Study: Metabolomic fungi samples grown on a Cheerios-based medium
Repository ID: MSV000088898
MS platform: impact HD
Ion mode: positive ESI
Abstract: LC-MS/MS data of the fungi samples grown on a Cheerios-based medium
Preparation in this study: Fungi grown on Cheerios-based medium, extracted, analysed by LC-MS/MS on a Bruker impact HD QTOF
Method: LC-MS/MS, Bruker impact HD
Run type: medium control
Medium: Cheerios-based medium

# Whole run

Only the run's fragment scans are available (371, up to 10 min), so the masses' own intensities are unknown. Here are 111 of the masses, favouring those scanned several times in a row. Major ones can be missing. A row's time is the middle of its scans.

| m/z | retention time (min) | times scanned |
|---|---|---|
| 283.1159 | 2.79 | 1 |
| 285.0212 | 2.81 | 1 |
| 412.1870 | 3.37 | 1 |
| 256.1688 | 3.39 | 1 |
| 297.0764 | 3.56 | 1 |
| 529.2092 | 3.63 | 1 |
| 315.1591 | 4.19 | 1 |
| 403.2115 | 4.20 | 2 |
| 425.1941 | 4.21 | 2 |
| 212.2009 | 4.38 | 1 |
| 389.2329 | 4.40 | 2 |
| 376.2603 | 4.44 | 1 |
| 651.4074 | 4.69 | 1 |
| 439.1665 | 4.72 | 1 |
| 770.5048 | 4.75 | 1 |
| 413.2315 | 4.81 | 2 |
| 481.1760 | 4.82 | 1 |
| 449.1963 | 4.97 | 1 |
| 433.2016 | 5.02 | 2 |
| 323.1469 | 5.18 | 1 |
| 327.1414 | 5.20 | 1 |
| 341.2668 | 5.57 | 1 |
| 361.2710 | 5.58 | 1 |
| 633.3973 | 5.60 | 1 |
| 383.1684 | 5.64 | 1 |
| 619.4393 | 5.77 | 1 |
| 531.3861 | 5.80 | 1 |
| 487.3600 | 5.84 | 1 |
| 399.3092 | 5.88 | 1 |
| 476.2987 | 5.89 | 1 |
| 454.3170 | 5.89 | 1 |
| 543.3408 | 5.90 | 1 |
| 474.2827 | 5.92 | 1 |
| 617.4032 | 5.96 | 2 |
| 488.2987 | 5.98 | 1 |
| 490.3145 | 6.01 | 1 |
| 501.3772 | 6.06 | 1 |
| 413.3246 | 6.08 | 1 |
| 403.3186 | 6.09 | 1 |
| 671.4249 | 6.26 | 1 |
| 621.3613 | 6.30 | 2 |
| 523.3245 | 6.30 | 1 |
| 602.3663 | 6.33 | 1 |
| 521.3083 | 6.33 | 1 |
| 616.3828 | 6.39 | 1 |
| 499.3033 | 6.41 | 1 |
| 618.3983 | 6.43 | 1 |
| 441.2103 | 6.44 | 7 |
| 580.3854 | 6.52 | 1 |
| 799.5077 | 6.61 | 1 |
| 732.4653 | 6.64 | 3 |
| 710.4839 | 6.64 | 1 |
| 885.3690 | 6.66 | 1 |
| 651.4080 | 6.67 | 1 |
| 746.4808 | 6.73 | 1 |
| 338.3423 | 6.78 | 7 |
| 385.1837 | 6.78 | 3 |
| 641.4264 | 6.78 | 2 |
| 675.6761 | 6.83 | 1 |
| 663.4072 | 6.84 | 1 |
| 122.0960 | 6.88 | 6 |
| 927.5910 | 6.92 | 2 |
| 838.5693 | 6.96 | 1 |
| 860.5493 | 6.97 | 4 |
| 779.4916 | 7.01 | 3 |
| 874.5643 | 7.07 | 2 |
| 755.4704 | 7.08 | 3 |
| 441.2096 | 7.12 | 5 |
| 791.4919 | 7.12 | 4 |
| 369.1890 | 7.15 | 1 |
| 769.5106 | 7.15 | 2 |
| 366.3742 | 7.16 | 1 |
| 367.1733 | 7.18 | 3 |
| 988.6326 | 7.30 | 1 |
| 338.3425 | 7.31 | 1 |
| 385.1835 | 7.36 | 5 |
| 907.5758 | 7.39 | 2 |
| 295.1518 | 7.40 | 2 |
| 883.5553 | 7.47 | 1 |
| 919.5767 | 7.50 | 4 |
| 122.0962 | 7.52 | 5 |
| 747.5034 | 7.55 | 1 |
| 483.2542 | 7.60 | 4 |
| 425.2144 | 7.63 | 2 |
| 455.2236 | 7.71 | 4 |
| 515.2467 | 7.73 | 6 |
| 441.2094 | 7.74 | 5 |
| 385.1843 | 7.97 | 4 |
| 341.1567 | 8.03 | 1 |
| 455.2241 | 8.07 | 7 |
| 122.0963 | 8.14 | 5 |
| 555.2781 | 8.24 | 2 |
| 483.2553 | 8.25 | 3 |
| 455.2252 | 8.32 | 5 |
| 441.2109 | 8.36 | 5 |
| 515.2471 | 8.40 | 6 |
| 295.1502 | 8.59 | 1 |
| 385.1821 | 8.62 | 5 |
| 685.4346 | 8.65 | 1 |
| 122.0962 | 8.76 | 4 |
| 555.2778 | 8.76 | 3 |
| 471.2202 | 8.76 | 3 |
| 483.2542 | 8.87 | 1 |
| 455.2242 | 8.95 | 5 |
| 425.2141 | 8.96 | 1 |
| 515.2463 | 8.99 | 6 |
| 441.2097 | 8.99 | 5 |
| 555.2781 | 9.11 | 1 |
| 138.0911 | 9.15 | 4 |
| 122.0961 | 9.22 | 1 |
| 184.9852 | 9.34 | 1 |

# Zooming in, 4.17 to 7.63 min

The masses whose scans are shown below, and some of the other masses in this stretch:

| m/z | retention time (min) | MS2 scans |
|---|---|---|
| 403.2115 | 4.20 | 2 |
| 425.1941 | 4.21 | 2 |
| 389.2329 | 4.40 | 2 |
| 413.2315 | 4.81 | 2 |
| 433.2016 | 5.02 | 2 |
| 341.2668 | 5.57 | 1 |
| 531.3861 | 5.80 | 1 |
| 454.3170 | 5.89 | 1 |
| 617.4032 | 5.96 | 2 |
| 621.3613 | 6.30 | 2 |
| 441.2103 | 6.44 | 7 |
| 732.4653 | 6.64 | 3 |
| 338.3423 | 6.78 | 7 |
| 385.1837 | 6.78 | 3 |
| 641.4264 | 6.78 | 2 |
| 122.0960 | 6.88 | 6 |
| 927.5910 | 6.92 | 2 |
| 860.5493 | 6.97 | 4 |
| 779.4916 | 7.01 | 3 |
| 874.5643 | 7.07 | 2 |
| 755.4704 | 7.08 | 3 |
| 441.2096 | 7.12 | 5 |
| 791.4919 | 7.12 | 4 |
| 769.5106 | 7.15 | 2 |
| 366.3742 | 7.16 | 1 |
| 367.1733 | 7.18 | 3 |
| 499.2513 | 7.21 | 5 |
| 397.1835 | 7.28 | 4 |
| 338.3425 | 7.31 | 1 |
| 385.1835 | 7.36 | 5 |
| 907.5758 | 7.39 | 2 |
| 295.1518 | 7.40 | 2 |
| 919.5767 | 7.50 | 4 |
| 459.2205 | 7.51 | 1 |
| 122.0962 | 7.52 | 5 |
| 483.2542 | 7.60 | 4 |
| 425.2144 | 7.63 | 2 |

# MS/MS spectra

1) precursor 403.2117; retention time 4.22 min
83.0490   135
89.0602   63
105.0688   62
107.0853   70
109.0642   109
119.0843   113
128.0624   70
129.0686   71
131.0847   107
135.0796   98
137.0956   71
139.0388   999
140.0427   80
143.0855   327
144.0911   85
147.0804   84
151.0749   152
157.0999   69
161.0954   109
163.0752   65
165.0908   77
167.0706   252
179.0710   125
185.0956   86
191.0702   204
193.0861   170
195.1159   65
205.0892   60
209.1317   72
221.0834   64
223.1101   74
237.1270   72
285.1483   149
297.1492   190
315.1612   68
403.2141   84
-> Tentatively Citreoviridin, COc1cc(=O)oc(C=CC=CC=CC(C)=CC2(C)OC(C)C(C)(O)C2O)c1C or a related isomer (C23H30O6, [M+H]+). Confidence 0.50.
Structure candidates for C23H30O6 [M+H]+, most likely first: Citreoviridin, COc1cc(=O)oc(C=CC=CC=CC(C)=CC2(C)OC(C)C(C)(O)C2O)c1C, p=0.16 | Citreoviridin 1b, COc1cc(C=CC=CC=CC(C)=CC2(C)OC(C)C(C)(O)C2O)oc(=O)c1C, p=0.10 | something else, p=0.74
Peak assignments: 83.0490 C5H7O+ | 105.0688 C8H9+ | 107.0853 C8H11+ | 109.0642 C7H9O+ | 119.0843 C9H11+ | 129.0686 C10H9+ | 131.0847 C10H11+ | 135.0796 C9H11O+ | 137.0956 C9H13O+ | 139.0388 C7H7O3+ | 143.0855 C11H11+ | 147.0804 C10H11O+ | 151.0749 C9H11O2+ | 157.0999 C12H13+ | 161.0954 C11H13O+ | 163.0752 C10H11O2+ | 165.0908 C10H13O2+ | 167.0706 C9H11O3+ | 185.0956 C13H13O+ | 191.0702 C11H11O3+ | 195.1159 C15H15+ | 209.1317 C16H17+ | 223.1101 C16H15O+ | 237.1270 C17H17O+ | 285.1483 C18H21O3+ | 297.1492 C19H21O3+ | 403.2141 precursor

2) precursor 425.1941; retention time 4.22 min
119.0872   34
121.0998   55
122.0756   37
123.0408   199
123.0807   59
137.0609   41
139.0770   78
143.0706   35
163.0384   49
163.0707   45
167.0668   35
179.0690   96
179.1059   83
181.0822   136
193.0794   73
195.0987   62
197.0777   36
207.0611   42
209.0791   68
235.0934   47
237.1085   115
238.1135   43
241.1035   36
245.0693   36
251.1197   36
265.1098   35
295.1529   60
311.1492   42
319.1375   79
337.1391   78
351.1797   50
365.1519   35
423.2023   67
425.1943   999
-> Appears at about the same time as scan 1, and together they fit one molecule, C23H30O6, as [M+H]+ there and [M+Na]+ here. That would make the ion C23H30NaO6+.
Peak assignments: 121.0998 C9H13+ | 123.0807 C8H11O+ | 143.0706 C7H11O3+ | 163.0384 C9H7O3+ | 167.0668 C7H12NaO3+ | 179.1059 C11H15O2+ | 207.0611 C9H12NaO4+ | 235.0934 C11H16NaO4+ | 241.1035 C10H18NaO5+ | 311.1492 C16H23O6+ | 337.1391 C19H22NaO4+ | 425.1943 precursor

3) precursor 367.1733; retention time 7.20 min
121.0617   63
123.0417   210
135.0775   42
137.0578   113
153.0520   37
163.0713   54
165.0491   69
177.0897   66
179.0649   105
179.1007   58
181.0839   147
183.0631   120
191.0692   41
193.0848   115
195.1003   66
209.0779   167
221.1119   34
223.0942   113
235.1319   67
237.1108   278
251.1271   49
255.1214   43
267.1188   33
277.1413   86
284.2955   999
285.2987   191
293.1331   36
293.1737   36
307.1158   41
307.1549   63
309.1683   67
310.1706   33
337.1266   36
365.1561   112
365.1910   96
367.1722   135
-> Ion formula probably C19H27O7+. This scan alone may not settle the call. Much of the strong signal is not assigned to this ion.

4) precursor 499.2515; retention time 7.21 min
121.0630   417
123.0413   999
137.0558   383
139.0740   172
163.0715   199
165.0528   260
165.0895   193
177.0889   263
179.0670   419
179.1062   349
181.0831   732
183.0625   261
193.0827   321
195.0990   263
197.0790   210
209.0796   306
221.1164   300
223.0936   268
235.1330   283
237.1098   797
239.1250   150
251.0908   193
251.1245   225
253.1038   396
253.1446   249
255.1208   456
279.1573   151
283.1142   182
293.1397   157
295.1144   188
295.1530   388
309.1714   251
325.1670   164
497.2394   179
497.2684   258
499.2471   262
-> Tentative formulas, best first: C23H40NaO10+, score 0.12. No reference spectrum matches.

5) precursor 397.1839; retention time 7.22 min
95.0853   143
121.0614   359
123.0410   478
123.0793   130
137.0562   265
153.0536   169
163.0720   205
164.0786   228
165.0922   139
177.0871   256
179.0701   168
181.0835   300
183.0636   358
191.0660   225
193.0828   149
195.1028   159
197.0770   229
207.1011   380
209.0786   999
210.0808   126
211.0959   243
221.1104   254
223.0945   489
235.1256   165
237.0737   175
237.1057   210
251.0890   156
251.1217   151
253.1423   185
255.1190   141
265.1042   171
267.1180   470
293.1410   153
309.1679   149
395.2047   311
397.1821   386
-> Ion formula probably C20H29O8+. This scan alone may not settle the call. Much of the strong signal is not assigned to this ion.

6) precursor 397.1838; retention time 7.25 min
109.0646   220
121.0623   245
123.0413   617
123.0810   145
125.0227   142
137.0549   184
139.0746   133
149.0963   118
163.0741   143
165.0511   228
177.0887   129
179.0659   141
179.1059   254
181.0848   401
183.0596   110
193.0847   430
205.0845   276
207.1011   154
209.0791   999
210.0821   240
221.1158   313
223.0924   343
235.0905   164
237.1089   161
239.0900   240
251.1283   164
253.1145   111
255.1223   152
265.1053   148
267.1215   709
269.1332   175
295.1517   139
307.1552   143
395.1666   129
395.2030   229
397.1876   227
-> Ion formula probably C20H29O8+. Confidence 0.53.
Peak assignments: 109.0646 C7H9O+ | 123.0810 C8H11O+ | 125.0227 C6H5O3+ | 139.0746 C8H11O2+ | 149.0963 C10H13O+ | 163.0741 C10H11O2+ | 179.1059 C11H15O2+ | 205.0845 C12H13O3+ | 207.1011 C12H15O3+ | 221.1158 C13H17O3+ | 239.0900 C12H15O5+ | 251.1283 C14H19O4+ | 265.1053 C14H17O5+ | 267.1215 C14H19O5+ | 295.1517 C16H23O5+ | 307.1552 C17H23O5+ | 397.1876 precursor

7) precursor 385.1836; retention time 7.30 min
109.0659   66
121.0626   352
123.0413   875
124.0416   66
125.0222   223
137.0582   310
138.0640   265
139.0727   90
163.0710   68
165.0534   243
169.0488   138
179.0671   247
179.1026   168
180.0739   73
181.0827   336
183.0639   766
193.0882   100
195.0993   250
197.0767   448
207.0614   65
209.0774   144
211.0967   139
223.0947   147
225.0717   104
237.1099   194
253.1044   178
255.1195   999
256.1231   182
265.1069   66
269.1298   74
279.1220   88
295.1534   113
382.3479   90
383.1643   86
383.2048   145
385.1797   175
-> Ion formula probably C17H30NaO8+. Confidence 0.60.
Peak assignments: 121.0626 C6H10NaO+ | 125.0222 C6H5O3+ | 139.0727 C6H12NaO2+ | 165.0534 C9H9O3+ | 169.0488 C8H9O4+ | 179.1026 C9H16NaO2+ | 183.0639 C9H11O4+ | 207.0614 C9H12NaO4+ | 211.0967 C11H15O4+ | 223.0947 C10H16NaO4+ | 225.0717 C9H14NaO5+ | 253.1044 C11H18NaO5+ | 265.1069 C14H17O5+ | 279.1220 C15H19O5+ | 295.1534 C16H23O5+ | 385.1797 precursor

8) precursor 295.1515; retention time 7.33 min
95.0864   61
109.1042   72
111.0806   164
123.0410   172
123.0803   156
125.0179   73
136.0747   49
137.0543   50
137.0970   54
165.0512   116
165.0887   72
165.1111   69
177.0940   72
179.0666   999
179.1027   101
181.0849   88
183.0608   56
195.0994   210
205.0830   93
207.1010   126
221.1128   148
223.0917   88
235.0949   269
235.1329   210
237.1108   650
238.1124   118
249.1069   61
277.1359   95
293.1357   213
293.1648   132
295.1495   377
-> Ion formula probably C14H24NaO5+. This scan alone may not settle the call. Confidence 0.72.
Peak assignments: 95.0864 C7H11+ | 111.0806 C7H11O+ | 123.0803 C8H11O+ | 137.0970 C9H13O+ | 165.0512 C7H10NaO3+ | 165.0887 C8H14NaO2+ | 165.1111 C7H17O4+ | 179.1027 C9H16NaO2+ | 183.0608 C7H12NaO4+ | 205.0830 C10H14NaO3+ | 207.1010 C12H15O3+ | 221.1128 C11H18NaO3+ | 223.0917 C10H16NaO4+ | 235.0949 C11H16NaO4+ | 235.1329 C14H19O3+ | 295.1495 precursor

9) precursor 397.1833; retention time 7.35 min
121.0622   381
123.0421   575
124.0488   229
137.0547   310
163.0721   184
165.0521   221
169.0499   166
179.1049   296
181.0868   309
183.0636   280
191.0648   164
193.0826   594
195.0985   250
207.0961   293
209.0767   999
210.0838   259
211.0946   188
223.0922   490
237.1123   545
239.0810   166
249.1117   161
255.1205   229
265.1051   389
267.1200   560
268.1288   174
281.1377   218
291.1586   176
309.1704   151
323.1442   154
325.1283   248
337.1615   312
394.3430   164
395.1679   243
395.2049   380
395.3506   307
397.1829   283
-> Likely formula C18H30O8 ([M+Na]+, ion C18H30NaO8+). This scan alone may not settle the call. Confidence 0.83.
Peak assignments: 121.0622 C6H10NaO+ | 163.0721 C8H12NaO2+ | 165.0521 C7H10NaO3+ | 169.0499 C8H9O4+ | 223.0922 C10H16NaO4+ | 265.1051 C12H18NaO5+ | 281.1377 C15H21O5+ | 291.1586 C17H23O4+ | 309.1704 C17H25O5+ | 323.1442 C15H24NaO6+ | 337.1615 C16H26NaO6+ | 397.1829 precursor

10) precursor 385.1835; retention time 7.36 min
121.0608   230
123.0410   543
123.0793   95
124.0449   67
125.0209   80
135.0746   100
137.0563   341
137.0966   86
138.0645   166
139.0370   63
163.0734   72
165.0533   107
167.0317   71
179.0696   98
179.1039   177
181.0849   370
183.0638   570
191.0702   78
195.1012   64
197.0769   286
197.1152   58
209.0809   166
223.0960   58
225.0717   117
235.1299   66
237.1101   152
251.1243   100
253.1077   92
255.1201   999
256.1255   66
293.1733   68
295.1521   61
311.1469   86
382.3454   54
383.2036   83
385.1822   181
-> Ion formula probably C17H30NaO8+. Confidence 0.60.
Peak assignments: 121.0608 C6H10NaO+ | 123.0793 C8H11O+ | 125.0209 C4H6NaO3+ | 137.0966 C9H13O+ | 139.0370 C5H8NaO3+ | 163.0734 C8H12NaO2+ | 165.0533 C9H9O3+ | 167.0317 C6H8NaO4+ | 179.1039 C9H16NaO2+ | 191.0702 C11H11O3+ | 225.0717 C9H14NaO5+ | 235.1299 C12H20NaO3+ | 251.1243 C12H20NaO4+ | 385.1822 precursor

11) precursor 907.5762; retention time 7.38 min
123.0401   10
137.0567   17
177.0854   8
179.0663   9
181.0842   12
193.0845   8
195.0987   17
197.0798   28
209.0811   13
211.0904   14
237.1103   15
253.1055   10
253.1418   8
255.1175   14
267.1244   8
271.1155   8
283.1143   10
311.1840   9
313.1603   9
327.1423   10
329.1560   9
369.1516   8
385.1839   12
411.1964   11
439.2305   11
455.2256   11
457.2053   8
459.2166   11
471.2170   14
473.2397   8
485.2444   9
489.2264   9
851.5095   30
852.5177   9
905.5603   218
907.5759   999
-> Ion formula probably C48H84NaO14+. This scan alone may not settle the call.

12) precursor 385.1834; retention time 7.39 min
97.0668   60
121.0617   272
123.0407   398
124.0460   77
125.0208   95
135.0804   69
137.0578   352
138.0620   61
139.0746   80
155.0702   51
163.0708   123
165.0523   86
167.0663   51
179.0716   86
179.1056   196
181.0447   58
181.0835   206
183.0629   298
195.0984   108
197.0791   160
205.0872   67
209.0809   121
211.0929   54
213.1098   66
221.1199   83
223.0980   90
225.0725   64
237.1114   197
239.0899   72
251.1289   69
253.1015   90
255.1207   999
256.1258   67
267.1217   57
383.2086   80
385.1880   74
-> Ion formula probably C17H30NaO8+. Confidence 0.60.
Peak assignments: 121.0617 C6H10NaO+ | 125.0208 C4H6NaO3+ | 135.0804 C9H11O+ | 139.0746 C8H11O2+ | 155.0702 C8H11O3+ | 165.0523 C7H10NaO3+ | 167.0663 C7H12NaO3+ | 179.1056 C11H15O2+ | 183.0629 C7H12NaO4+ | 211.0929 C9H16NaO4+ | 213.1098 C9H18NaO4+ | 225.0725 C9H14NaO5+ | 239.0899 C10H16NaO5+ | 251.1289 C14H19O4+

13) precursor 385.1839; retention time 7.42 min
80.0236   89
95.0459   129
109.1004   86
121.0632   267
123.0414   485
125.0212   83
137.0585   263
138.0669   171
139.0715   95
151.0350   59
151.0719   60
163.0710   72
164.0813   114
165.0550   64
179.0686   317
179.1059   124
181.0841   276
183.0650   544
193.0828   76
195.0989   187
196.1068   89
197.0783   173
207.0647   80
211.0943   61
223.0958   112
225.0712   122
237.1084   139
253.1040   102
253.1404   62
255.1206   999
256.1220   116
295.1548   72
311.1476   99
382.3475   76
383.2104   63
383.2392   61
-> Ion formula probably C17H30NaO8+. Confidence 0.60.
Peak assignments: 95.0459 C4H8NaO+ | 109.1004 C8H13+ | 125.0212 C4H6NaO3+ | 139.0715 C6H12NaO2+ | 151.0350 C6H8NaO3+ | 151.0719 C7H12NaO2+ | 165.0550 C9H9O3+ | 179.1059 C11H15O2+ | 183.0650 C9H11O4+ | 207.0647 C11H11O4+ | 225.0712 C9H14NaO5+ | 253.1040 C11H18NaO5+ | 253.1404 C12H22NaO4+ | 295.1548 C16H23O5+

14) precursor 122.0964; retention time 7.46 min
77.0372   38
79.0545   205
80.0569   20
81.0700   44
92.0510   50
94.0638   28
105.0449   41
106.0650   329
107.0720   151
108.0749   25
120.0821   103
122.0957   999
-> Likely formula C8H11N ([M+H]+, ion C8H12N+). Confidence 0.89.
Structure candidates for C8H11N [M+H]+, most likely first: 2,4,6-Trimethylpyridine, Cc1cc(C)nc(C)c1, p=0.21 | 3,5-Xylidine, Cc1cc(C)cc(N)c1, p=0.04 | 2,3-Xylidine, Cc1cccc(N)c1C, p=0.03 | 2,4-Dimethylaniline, Cc1ccc(N)c(C)c1, p=0.03 | something else, p=0.69
Peak assignments: 77.0372 C6H5+ | 79.0545 C6H7+ | 81.0700 C6H9+ | 94.0638 C6H8N+ | 106.0650 C7H8N+ | 122.0957 precursor

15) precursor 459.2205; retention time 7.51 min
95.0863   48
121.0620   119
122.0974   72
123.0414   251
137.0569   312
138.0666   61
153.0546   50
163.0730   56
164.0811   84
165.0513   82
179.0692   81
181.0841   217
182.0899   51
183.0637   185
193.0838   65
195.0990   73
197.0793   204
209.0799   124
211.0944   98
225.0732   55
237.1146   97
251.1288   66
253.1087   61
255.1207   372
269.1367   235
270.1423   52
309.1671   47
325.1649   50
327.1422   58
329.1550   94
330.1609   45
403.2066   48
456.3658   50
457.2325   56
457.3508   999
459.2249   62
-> Likely magnesium adduct ion: MgC16H38N3O8Cl+. Confidence 0.85.

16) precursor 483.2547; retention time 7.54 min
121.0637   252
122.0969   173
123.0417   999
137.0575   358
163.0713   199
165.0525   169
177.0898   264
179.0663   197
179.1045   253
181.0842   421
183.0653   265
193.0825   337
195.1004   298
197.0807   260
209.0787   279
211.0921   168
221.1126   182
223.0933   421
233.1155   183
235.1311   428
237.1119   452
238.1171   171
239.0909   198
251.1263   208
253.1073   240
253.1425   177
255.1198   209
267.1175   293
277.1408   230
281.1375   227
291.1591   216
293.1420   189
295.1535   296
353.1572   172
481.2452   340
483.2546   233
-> Ion formula probably C23H40NaO9+. This scan alone may not settle the call. Confidence 0.65.
Peak assignments: 121.0637 C8H9O+ | 163.0713 C8H12NaO2+ | 165.0525 C7H10NaO3+ | 177.0898 C11H13O2+ | 179.1045 C9H16NaO2+ | 183.0653 C9H11O4+ | 211.0921 C9H16NaO4+ | 221.1126 C11H18NaO3+ | 223.0933 C10H16NaO4+ | 239.0909 C12H15O5+ | 253.1073 C13H17O5+ | 267.1175 C12H20NaO5+ | 277.1408 C14H22NaO4+ | 295.1535 C16H23O5+ | 353.1572 C16H26NaO7+ | 483.2546 precursor

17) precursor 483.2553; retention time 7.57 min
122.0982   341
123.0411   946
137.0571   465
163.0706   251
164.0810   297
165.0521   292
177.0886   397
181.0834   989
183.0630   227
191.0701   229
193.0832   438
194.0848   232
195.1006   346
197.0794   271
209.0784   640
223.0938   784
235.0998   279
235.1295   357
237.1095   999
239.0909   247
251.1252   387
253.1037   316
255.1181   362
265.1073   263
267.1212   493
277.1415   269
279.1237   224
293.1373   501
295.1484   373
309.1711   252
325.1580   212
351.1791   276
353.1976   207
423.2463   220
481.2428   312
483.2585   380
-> Ion formula probably C23H40NaO9+. This scan alone may not settle the call. Confidence 0.71.
Peak assignments: 165.0521 C7H10NaO3+ | 177.0886 C9H14NaO2+ | 183.0630 C7H12NaO4+ | 191.0701 C11H11O3+ | 223.0938 C10H16NaO4+ | 235.1295 C12H20NaO3+ | 239.0909 C12H15O5+ | 253.1037 C11H18NaO5+ | 265.1073 C14H17O5+ | 277.1415 C14H22NaO4+ | 293.1373 C14H22NaO5+ | 295.1484 C14H24NaO5+ | 309.1711 C17H25O5+ | 351.1791 C17H28NaO6+ | 353.1976 C19H29O6+ | 483.2585 precursor

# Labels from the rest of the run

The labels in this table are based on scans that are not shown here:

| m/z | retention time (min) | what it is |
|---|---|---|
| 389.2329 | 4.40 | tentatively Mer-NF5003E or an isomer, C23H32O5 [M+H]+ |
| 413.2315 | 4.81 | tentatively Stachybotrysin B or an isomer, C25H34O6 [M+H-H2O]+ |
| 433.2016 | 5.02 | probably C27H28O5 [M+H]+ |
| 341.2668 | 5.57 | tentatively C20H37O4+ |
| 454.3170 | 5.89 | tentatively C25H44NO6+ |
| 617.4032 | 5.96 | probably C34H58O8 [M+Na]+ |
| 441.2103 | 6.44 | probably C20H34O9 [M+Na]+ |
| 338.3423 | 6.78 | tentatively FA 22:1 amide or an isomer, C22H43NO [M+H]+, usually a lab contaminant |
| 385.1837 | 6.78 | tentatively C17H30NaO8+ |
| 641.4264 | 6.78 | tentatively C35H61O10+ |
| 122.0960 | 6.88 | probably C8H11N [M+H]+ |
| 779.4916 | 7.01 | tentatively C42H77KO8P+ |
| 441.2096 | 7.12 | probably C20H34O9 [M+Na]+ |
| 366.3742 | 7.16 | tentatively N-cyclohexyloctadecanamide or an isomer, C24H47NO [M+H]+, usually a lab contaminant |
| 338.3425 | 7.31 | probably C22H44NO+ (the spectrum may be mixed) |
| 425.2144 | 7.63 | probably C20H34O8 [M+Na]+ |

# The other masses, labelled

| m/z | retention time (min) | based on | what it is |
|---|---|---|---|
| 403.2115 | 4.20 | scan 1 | tentatively Citreoviridin or an isomer, C23H30O6 [M+H]+ |
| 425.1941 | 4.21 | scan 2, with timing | probably [M+Na]+ of the molecule that gives 403.2115 (tentatively Citreoviridin or an isomer) |
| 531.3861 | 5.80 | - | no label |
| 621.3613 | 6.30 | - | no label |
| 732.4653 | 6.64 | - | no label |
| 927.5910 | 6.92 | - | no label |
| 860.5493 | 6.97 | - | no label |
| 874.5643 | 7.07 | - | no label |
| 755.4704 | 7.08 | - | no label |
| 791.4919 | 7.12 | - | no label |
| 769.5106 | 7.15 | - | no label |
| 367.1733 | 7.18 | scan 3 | tentatively C19H27O7+ (the spectrum may be mixed) |
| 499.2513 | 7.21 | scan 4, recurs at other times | no label (perhaps background, or a peak's tail) |
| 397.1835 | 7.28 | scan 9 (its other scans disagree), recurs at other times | probably C18H30O8 [M+Na]+ (perhaps background, or a peak's tail) |
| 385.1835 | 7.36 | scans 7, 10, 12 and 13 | tentatively C17H30NaO8+ |
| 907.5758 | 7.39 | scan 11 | tentatively C48H84NaO14+ |
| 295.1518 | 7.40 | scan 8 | tentatively C14H24NaO5+ |
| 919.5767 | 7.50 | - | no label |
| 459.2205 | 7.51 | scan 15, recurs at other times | probably a magnesium adduct ion (perhaps background, or a peak's tail) |
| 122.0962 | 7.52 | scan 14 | probably C8H11N [M+H]+ |
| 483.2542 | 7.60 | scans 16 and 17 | tentatively C23H40NaO9+ |

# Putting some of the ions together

- At 4.20 min, 2 masses probably come from one molecule, tentatively Citreoviridin or an isomer (C23H30O6): 403.2115 [M+H]+ and 425.1941 [M+Na]+.